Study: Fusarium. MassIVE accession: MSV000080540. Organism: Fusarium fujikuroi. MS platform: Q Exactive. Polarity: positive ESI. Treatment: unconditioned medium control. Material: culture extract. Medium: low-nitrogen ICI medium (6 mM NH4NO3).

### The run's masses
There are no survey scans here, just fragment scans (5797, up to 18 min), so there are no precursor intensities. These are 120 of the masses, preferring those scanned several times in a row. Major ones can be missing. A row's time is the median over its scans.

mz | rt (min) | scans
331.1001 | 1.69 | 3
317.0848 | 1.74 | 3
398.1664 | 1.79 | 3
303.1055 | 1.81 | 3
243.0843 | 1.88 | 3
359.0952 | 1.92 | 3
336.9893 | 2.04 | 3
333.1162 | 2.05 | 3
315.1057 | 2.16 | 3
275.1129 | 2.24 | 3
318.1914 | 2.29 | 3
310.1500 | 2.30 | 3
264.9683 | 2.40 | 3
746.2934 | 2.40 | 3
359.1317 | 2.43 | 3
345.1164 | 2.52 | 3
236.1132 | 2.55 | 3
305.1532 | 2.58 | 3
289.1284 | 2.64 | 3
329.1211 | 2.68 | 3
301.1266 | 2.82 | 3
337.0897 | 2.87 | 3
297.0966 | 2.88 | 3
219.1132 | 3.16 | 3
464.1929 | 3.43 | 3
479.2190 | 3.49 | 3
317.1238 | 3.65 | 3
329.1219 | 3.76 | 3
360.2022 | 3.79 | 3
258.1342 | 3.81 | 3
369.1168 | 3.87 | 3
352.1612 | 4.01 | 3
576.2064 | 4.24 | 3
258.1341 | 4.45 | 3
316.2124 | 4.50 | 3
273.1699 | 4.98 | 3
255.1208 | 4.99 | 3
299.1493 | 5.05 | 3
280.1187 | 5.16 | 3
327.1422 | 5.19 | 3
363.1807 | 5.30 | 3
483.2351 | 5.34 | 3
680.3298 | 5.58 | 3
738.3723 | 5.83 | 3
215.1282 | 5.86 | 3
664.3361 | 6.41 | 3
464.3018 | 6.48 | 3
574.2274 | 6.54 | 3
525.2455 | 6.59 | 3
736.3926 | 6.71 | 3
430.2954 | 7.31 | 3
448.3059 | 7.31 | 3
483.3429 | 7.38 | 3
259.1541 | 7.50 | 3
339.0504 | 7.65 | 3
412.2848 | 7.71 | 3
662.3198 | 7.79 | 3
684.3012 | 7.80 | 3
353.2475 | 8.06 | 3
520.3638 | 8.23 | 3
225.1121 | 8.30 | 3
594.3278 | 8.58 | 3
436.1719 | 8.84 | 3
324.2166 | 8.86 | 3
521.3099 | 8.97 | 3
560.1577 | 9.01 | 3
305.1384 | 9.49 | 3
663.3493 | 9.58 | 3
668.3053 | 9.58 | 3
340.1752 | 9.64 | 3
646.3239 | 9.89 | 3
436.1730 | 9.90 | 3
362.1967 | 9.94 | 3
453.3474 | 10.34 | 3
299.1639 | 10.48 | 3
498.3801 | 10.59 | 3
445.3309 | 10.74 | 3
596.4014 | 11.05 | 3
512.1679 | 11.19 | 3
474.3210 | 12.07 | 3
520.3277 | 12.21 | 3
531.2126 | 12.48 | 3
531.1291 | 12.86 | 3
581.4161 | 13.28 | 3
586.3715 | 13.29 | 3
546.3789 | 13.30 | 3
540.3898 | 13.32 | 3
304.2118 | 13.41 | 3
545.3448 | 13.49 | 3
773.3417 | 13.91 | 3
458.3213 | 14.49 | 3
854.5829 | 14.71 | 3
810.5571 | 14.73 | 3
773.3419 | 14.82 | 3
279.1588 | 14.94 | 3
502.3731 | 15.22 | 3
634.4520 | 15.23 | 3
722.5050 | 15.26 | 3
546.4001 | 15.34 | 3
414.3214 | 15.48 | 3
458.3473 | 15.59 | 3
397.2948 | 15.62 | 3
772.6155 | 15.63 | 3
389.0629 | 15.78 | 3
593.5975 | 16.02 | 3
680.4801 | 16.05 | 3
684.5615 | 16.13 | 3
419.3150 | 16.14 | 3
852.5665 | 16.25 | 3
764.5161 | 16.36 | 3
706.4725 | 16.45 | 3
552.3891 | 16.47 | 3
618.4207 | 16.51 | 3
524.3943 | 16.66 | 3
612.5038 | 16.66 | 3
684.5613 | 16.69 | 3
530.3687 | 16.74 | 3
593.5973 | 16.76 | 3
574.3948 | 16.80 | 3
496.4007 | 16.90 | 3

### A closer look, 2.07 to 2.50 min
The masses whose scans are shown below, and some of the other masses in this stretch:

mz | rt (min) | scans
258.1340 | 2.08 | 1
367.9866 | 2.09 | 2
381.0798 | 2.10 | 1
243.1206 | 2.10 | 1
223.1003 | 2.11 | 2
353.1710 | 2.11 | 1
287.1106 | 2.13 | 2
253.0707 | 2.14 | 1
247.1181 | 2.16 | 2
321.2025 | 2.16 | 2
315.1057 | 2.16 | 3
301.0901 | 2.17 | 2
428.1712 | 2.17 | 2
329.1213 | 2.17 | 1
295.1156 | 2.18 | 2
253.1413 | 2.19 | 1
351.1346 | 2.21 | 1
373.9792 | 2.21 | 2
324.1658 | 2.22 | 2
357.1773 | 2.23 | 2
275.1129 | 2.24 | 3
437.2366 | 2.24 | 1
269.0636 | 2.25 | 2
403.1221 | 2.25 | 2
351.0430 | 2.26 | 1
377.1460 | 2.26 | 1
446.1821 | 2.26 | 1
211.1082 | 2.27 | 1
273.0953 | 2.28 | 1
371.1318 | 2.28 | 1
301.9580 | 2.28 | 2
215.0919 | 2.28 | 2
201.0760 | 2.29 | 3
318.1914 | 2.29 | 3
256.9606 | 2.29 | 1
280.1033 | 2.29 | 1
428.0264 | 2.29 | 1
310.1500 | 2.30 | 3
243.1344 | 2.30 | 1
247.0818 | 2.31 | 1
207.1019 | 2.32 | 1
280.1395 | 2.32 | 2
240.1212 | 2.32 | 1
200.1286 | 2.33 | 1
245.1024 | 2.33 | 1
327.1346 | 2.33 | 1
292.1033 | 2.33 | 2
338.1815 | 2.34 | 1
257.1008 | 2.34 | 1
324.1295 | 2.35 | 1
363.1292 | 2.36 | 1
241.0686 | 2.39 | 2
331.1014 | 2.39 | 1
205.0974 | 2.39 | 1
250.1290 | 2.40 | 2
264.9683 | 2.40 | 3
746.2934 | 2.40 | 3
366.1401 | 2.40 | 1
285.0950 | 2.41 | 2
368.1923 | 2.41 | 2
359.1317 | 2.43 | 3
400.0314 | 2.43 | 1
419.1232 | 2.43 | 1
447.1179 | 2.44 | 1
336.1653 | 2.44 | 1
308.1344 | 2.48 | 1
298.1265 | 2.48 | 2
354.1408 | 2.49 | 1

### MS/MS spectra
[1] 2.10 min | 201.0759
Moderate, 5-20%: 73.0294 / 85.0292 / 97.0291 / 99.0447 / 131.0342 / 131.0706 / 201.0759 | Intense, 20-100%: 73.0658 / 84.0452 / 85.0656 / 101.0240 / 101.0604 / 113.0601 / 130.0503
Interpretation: Composition C9H13O5+; not identified further. Another ion of the same compound would help confirm this.
Assigned peaks: m/z 73.0294 C3H5O2+; m/z 73.0658 C4H9O+; m/z 85.0292 C4H5O2+; m/z 85.0656 C5H9O+; m/z 97.0291 C5H5O2+; m/z 99.0447 C5H7O2+; m/z 101.0240 C4H5O3+; m/z 101.0604 C5H9O2+; m/z 113.0601 C6H9O2+ (loss of C3H4O3); m/z 131.0342 C5H7O4+ (loss of C4H6O); m/z 131.0706 C6H11O3+ (loss of C3H2O2); m/z 201.0759 precursor

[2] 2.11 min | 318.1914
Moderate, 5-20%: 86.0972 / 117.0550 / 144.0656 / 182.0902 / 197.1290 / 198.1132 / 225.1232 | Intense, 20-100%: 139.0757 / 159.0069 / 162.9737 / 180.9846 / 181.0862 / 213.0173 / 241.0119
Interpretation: Fragments with one fitting formula: 144.0656 C6H10NO3+, 117.0550 C5H9O3+, 86.0972 C5H12N+. Possible markers: 86.0972 (leucine or isoleucine immonium).

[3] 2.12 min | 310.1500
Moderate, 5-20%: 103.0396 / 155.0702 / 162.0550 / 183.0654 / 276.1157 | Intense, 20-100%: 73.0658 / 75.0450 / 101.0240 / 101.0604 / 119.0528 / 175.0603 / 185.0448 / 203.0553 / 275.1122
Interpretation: C12H24NO8+; most likely C12H20O8 as [M+NH4]+. No structure assigned.
Assigned peaks: m/z 73.0658 C4H9O+; m/z 75.0450 C3H7O2+; m/z 101.0240 C4H5O3+; m/z 101.0604 C5H9O2+; m/z 103.0396 C4H7O3+; m/z 155.0702 C8H11O3+; m/z 162.0550 C9H8NO2+; m/z 175.0603 C7H11O5+; m/z 183.0654 C9H11O4+; m/z 275.1122 C12H19O7+ (loss of H2O + NH3)

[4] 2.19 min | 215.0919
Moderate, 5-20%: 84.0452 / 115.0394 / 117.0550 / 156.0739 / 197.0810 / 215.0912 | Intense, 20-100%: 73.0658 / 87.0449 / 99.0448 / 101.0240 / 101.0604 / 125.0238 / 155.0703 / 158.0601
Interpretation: Tentative composition C10H15O5+.
Assigned peaks: m/z 73.0658 C4H9O+; m/z 87.0449 C4H7O2+; m/z 99.0448 C5H7O2+; m/z 101.0240 C4H5O3+; m/z 101.0604 C5H9O2+; m/z 115.0394 C5H7O3+; m/z 117.0550 C5H9O3+ (loss of C5H6O2); m/z 125.0238 C6H5O3+ (loss of C4H10O2); m/z 155.0703 C8H11O3+ (loss of C2H4O2); m/z 197.0810 C10H13O4+ (loss of H2O); m/z 215.0912 precursor

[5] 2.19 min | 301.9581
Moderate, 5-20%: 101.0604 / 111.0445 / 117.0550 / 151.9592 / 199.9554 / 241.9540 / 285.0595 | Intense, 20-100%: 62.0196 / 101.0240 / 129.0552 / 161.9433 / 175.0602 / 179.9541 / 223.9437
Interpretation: Fragments with one fitting formula: 101.0604 C5H9O2+, 101.0240 C4H5O3+.

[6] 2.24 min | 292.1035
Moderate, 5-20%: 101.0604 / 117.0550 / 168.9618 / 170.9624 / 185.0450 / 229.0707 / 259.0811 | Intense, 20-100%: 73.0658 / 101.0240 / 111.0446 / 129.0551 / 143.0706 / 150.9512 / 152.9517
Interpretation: Fragments with one fitting formula: 117.0550 C5H9O3+, 101.0604 C5H9O2+, 101.0240 C4H5O3+, 73.0658 C4H9O+.

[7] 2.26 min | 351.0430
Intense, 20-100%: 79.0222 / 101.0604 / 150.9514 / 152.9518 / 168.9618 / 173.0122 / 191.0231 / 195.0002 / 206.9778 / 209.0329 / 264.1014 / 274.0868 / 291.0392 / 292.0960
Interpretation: Fragments with one fitting formula: 101.0604 C5H9O2+.

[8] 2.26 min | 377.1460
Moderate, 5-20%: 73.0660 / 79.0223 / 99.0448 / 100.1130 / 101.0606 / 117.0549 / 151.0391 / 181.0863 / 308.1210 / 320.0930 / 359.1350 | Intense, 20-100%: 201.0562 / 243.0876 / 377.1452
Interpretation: [M+H]+ of C17H20N4O6; best candidate, uncertain: Riboflavin, Cc1cc2nc3c(=O)[nH]c(=O)nc-3n(CC(O)C(O)C(O)CO)c2cc1C. Likely class: Pteridines and derivatives.
Ranked candidates for C17H20N4O6 [M+H]+: Riboflavin, Cc1cc2nc3c(=O)[nH]c(=O)nc-3n(CC(O)C(O)C(O)CO)c2cc1C (0.61); Cc1ccc2c(nc3c(=O)[nH]c(=O)nc-3n2CC(O)C(O)C(O)CO)c1C (0.11); other (0.28)
Assigned peaks: m/z 73.0660 C4H9O+; m/z 99.0448 C5H7O2+; m/z 100.1130 C6H14N+; m/z 101.0606 C5H9O2+; m/z 117.0549 C5H9O3+; m/z 151.0391 C8H7O3+; m/z 181.0863 C10H13O3+; m/z 201.0562 C12H9O3+; m/z 359.1350 C17H19N4O5+ (loss of H2O); m/z 377.1452 precursor

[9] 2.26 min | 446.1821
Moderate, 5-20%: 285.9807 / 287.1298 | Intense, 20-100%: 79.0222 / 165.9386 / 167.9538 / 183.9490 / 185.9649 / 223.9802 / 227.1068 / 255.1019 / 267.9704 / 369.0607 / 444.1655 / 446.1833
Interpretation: Not annotated.

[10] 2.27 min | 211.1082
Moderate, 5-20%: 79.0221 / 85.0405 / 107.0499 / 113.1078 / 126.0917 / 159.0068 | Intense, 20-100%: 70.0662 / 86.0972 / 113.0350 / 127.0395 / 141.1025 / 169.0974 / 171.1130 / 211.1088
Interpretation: Tentative composition C10H15N2O3+. Another ion of the same compound would help confirm this.
Assigned peaks: m/z 70.0662 C4H8N+; m/z 85.0405 C3H5N2O+; m/z 86.0972 C5H12N+; m/z 107.0499 C7H7O+; m/z 113.0350 C4H5N2O2+ (loss of C6H10O); m/z 113.1078 C6H13N2+ (loss of C4H2O3); m/z 126.0917 C7H12NO+ (loss of C3H3NO2); m/z 127.0395 C6H7O3+ (loss of C4H8N2); m/z 141.1025 C7H13N2O+ (loss of C3H2O2); m/z 169.0974 C8H13N2O2+ (loss of C2H2O); m/z 211.1088 precursor

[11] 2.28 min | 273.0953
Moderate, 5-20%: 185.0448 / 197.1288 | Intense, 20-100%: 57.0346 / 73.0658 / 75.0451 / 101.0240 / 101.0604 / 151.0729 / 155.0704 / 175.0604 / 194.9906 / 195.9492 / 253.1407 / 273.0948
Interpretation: Fragments with one fitting formula: 101.0604 C5H9O2+, 101.0240 C4H5O3+, 75.0451 C3H7O2+, 73.0658 C4H9O+, 57.0346 C3H5O+.

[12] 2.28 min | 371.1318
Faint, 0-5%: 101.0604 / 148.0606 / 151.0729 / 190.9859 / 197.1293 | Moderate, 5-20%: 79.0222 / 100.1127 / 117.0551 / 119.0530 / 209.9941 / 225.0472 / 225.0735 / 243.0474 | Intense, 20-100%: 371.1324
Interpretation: Neutral losses: C6H10O4 to 225.0735. Fragments with one fitting formula: 117.0551 C5H9O3+, 101.0604 C5H9O2+, 100.1127 C6H14N+.

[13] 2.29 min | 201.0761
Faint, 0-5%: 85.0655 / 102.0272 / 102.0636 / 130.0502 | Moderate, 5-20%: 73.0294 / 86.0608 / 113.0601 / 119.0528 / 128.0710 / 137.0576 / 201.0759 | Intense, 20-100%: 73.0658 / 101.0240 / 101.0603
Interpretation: Tentative composition C9H13O5+. This scan alone may not settle the call.
Assigned peaks: m/z 73.0294 C3H5O2+; m/z 73.0658 C4H9O+; m/z 85.0655 C5H9O+; m/z 101.0240 C4H5O3+; m/z 101.0603 C5H9O2+; m/z 113.0601 C6H9O2+ (loss of C3H4O3); m/z 201.0759 precursor

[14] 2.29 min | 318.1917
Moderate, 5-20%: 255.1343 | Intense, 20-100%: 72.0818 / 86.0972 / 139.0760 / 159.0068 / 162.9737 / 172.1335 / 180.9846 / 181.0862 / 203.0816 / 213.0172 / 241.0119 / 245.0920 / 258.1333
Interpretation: Neutral losses: C6H10O4 to 172.1335. Fragments with one fitting formula: 86.0972 C5H12N+, 72.0818 C4H10N+. Possible markers: 86.0972 (leucine or isoleucine immonium).

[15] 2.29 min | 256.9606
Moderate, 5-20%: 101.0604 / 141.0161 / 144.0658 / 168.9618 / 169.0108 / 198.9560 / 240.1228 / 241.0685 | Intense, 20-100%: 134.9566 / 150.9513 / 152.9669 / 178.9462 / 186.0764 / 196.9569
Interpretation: Likely inorganic or metal-containing ion.

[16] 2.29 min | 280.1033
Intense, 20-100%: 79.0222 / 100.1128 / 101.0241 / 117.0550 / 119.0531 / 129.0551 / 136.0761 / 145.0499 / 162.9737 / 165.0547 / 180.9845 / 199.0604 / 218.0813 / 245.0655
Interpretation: Tentative composition C10H18NO8+.
Assigned peaks: m/z 101.0241 C4H5O3+; m/z 117.0550 C5H9O3+; m/z 129.0551 C6H9O3+; m/z 145.0499 C6H9O4+; m/z 165.0547 C9H9O3+; m/z 199.0604 C9H11O5+; m/z 245.0655 C10H13O7+ (loss of H2O + NH3)

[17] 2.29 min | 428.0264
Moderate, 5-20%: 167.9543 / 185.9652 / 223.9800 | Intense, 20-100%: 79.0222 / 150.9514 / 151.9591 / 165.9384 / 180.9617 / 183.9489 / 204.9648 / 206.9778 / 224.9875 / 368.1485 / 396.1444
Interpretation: Likely inorganic or metal-containing ion.

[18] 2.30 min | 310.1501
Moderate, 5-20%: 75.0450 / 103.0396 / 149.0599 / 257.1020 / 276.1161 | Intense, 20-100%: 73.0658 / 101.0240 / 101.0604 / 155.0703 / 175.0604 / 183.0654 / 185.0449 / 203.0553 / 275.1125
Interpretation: C12H24NO8+; most likely C12H20O8 as [M+NH4]+. No structure assigned.
Assigned peaks: m/z 73.0658 C4H9O+; m/z 75.0450 C3H7O2+; m/z 101.0240 C4H5O3+; m/z 101.0604 C5H9O2+; m/z 103.0396 C4H7O3+; m/z 149.0599 C9H9O2+; m/z 155.0703 C8H11O3+; m/z 175.0604 C7H11O5+; m/z 183.0654 C9H11O4+; m/z 257.1020 C12H17O6+ (loss of 2 H2O + NH3); m/z 275.1125 C12H19O7+ (loss of H2O + NH3)

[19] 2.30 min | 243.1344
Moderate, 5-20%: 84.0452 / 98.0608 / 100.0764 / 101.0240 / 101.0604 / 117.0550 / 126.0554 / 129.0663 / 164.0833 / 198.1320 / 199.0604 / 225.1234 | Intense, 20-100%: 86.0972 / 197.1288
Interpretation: C11H19N2O4+; most likely C11H18N2O4 as [M+H]+. No structure assigned.
Assigned peaks: m/z 84.0452 C4H6NO+; m/z 86.0972 C5H12N+; m/z 98.0608 C5H8NO+; m/z 100.0764 C5H10NO+; m/z 101.0240 C4H5O3+; m/z 101.0604 C5H9O2+; m/z 117.0550 C5H9O3+; m/z 126.0554 C6H8NO2+; m/z 129.0663 C5H9N2O2+; m/z 164.0833 C10H12O2+•; m/z 197.1288 C10H17N2O2+ (loss of CH2O2); m/z 225.1234 C11H17N2O3+ (loss of H2O)

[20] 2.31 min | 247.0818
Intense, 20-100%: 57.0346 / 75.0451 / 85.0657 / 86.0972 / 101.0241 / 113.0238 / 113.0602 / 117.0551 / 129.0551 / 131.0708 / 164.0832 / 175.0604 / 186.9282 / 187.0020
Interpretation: Neutral losses: C6H10O4 to 101.0241. Fragments with one fitting formula: 117.0551 C5H9O3+, 113.0238 C5H5O3+, 101.0241 C4H5O3+, 85.0657 C5H9O+, 75.0451 C3H7O2+, 57.0346 C3H5O+. Tentative formulas, best first: C11H11N4O3+ 0.16.

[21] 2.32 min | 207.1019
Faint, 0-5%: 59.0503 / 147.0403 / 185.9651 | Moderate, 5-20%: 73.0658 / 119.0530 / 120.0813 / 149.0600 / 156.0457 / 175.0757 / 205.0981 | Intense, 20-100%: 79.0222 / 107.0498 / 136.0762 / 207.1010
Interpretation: Neutral losses: CH4O to 175.0757. Fragments with one fitting formula: 107.0498 C7H7O+, 73.0658 C4H9O+, 59.0503 C3H7O+.

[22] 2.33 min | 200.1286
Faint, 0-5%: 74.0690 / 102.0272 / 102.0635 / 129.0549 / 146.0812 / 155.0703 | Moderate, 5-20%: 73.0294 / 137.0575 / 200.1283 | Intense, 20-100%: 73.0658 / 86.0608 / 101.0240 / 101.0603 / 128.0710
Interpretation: Tentative composition C10H18NO3+.
Assigned peaks: m/z 73.0294 C3H5O2+; m/z 73.0658 C4H9O+; m/z 86.0608 C4H8NO+; m/z 101.0240 C4H5O3+ (loss of C6H13N); m/z 101.0603 C5H9O2+ (loss of C5H9NO); m/z 128.0710 C6H10NO2+ (loss of C4H8O); m/z 155.0703 C8H11O3+ (loss of C2H7N); m/z 200.1283 precursor

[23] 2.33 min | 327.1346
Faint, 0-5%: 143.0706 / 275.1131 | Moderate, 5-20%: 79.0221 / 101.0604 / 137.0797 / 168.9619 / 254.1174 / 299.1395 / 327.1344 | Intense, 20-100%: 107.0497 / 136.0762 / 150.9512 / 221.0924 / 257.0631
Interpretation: Fragments with one fitting formula: 107.0497 C7H7O+, 101.0604 C5H9O2+. Tentative formulas, best first: C18H19N2O4+ 0.12.

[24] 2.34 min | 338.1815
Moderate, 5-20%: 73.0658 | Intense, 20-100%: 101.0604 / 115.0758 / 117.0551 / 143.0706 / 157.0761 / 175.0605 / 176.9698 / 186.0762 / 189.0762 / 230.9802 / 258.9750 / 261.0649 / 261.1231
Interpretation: Fragments with one fitting formula: 157.0761 C10H9N2+, 117.0551 C5H9O3+, 101.0604 C5H9O2+, 73.0658 C4H9O+.

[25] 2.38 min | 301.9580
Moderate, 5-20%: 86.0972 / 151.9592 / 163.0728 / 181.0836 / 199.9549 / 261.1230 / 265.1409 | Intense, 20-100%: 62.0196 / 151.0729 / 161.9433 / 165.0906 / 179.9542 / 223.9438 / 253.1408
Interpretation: Fragments with one fitting formula: 86.0972 C5H12N+.

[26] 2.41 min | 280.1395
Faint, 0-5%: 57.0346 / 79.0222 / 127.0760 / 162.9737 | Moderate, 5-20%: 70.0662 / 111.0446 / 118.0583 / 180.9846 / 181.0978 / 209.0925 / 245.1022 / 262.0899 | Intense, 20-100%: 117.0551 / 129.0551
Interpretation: C11H22NO7+; most likely C11H18O7 as [M+NH4]+. No structure assigned.
Assigned peaks: m/z 57.0346 C3H5O+; m/z 111.0446 C6H7O2+; m/z 117.0551 C5H9O3+; m/z 127.0760 C7H11O2+; m/z 129.0551 C6H9O3+; m/z 245.1022 C11H17O6+ (loss of H2O + NH3)

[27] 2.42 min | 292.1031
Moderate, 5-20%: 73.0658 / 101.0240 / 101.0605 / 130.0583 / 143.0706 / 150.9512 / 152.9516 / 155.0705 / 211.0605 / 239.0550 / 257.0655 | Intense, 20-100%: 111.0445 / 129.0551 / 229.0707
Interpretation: Tentative formulas, best first: C11H18NO8+ 0.82. Under C11H18NO8+: fragments: 257.0655 C11H13O7+, 239.0550 C11H11O6+, 229.0707 C10H13O6+, 211.0605 C10H11O5+, 155.0705 C8H11O3+, 143.0706 C7H11O3+, 129.0551 C6H9O3+, 111.0445 C6H7O2+, 101.0605 C5H9O2+, 101.0240 C4H5O3+, 73.0658 C4H9O+.

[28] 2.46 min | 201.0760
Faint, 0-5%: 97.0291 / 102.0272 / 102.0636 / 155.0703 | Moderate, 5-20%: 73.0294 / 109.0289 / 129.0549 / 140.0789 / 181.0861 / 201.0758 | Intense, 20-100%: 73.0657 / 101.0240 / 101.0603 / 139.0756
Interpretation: Tentative composition C9H13O5+.
Assigned peaks: m/z 73.0294 C3H5O2+; m/z 73.0657 C4H9O+; m/z 97.0291 C5H5O2+; m/z 101.0240 C4H5O3+; m/z 101.0603 C5H9O2+; m/z 109.0289 C6H5O2+ (loss of C3H8O3); m/z 129.0549 C6H9O3+ (loss of C3H4O2); m/z 139.0756 C8H11O2+ (loss of CH2O3); m/z 201.0758 precursor

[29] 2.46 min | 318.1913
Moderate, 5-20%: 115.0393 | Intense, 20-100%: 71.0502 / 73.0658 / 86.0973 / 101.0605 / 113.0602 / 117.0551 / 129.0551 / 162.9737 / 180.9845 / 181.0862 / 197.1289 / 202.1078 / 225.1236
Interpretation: Tentative composition C15H28NO6+. This spectrum alone may not be enough to confirm it.
Assigned peaks: m/z 71.0502 C4H7O+; m/z 73.0658 C4H9O+; m/z 101.0605 C5H9O2+; m/z 113.0602 C6H9O2+; m/z 115.0393 C5H7O3+; m/z 117.0551 C5H9O3+; m/z 129.0551 C6H9O3+; m/z 202.1078 C9H16NO4+

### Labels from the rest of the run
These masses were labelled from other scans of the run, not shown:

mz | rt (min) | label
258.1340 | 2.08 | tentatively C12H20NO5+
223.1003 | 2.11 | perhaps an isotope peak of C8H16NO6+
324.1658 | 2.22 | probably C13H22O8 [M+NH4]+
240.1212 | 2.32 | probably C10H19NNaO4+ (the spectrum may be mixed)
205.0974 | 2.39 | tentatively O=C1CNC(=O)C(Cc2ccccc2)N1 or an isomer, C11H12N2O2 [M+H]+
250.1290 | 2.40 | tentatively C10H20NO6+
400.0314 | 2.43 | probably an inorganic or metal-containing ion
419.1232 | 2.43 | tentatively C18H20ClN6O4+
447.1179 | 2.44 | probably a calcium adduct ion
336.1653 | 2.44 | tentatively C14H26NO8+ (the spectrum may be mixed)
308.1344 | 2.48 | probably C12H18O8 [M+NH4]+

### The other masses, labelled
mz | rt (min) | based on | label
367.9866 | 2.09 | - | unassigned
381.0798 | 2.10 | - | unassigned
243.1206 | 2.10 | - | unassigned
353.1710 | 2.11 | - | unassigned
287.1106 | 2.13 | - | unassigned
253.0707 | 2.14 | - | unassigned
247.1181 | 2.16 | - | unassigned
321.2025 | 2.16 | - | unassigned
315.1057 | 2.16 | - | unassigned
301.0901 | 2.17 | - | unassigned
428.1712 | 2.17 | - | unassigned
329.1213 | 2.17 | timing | probably [M+Na]+ of the molecule that gives 324.1658 (C13H22O8)
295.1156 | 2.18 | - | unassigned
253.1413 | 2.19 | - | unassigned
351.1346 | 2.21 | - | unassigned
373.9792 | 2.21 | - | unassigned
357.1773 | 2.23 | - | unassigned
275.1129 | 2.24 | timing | probably [M+H-H2O]+ of the molecule that gives 310.1500 (C12H20O8)
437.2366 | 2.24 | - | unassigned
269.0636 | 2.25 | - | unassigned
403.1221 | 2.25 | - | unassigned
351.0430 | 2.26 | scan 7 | unassigned
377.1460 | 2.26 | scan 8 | tentatively Riboflavin, C17H20N4O6 [M+H]+
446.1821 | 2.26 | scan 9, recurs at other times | unassigned (perhaps background, or a peak's tail)
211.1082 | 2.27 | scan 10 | tentatively C10H15N2O3+
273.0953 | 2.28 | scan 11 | unassigned
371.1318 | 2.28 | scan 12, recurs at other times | unassigned (perhaps background, or a peak's tail)
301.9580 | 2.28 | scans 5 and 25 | unassigned
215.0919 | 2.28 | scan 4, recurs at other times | tentatively C10H15O5+ (perhaps background, or a peak's tail)
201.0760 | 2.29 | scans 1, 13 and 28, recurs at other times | probably C9H13O5+ (perhaps background, or a peak's tail)
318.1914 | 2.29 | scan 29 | tentatively C15H28NO6+
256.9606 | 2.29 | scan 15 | probably an inorganic or metal-containing ion
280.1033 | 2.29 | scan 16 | tentatively C10H18NO8+
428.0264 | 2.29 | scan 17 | probably an inorganic or metal-containing ion
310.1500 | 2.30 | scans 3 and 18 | probably C12H20O8 [M+NH4]+
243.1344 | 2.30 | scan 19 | probably C11H18N2O4 [M+H]+
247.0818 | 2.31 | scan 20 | unassigned
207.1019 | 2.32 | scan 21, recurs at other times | unassigned (perhaps background, or a peak's tail)
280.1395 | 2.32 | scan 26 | probably C11H18O7 [M+NH4]+
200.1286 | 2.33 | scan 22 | tentatively C10H18NO3+
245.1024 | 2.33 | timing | probably [M+H-H2O]+ of the molecule that gives 280.1395 (C11H18O7)
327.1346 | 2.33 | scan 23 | unassigned
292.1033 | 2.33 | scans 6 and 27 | unassigned
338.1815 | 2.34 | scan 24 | unassigned
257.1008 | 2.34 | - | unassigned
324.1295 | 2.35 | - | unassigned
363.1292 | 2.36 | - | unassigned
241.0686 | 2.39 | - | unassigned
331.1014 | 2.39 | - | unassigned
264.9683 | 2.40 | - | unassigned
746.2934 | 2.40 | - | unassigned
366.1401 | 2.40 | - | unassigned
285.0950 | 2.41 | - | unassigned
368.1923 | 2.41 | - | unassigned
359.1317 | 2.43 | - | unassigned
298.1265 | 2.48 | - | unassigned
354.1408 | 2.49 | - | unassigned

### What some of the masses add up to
- At 2.22 min, 2 masses probably come from one molecule, C13H22O8: 324.1658 [M+NH4]+ and 329.1213 [M+Na]+.
- At 2.30 min, 2 masses probably come from one molecule, C12H20O8: 310.1500 [M+NH4]+ and 275.1129 [M+H-H2O]+.
- At 2.32 min, 2 masses probably come from one molecule, C11H18O7: 280.1395 [M+NH4]+ and 245.1024 [M+H-H2O]+.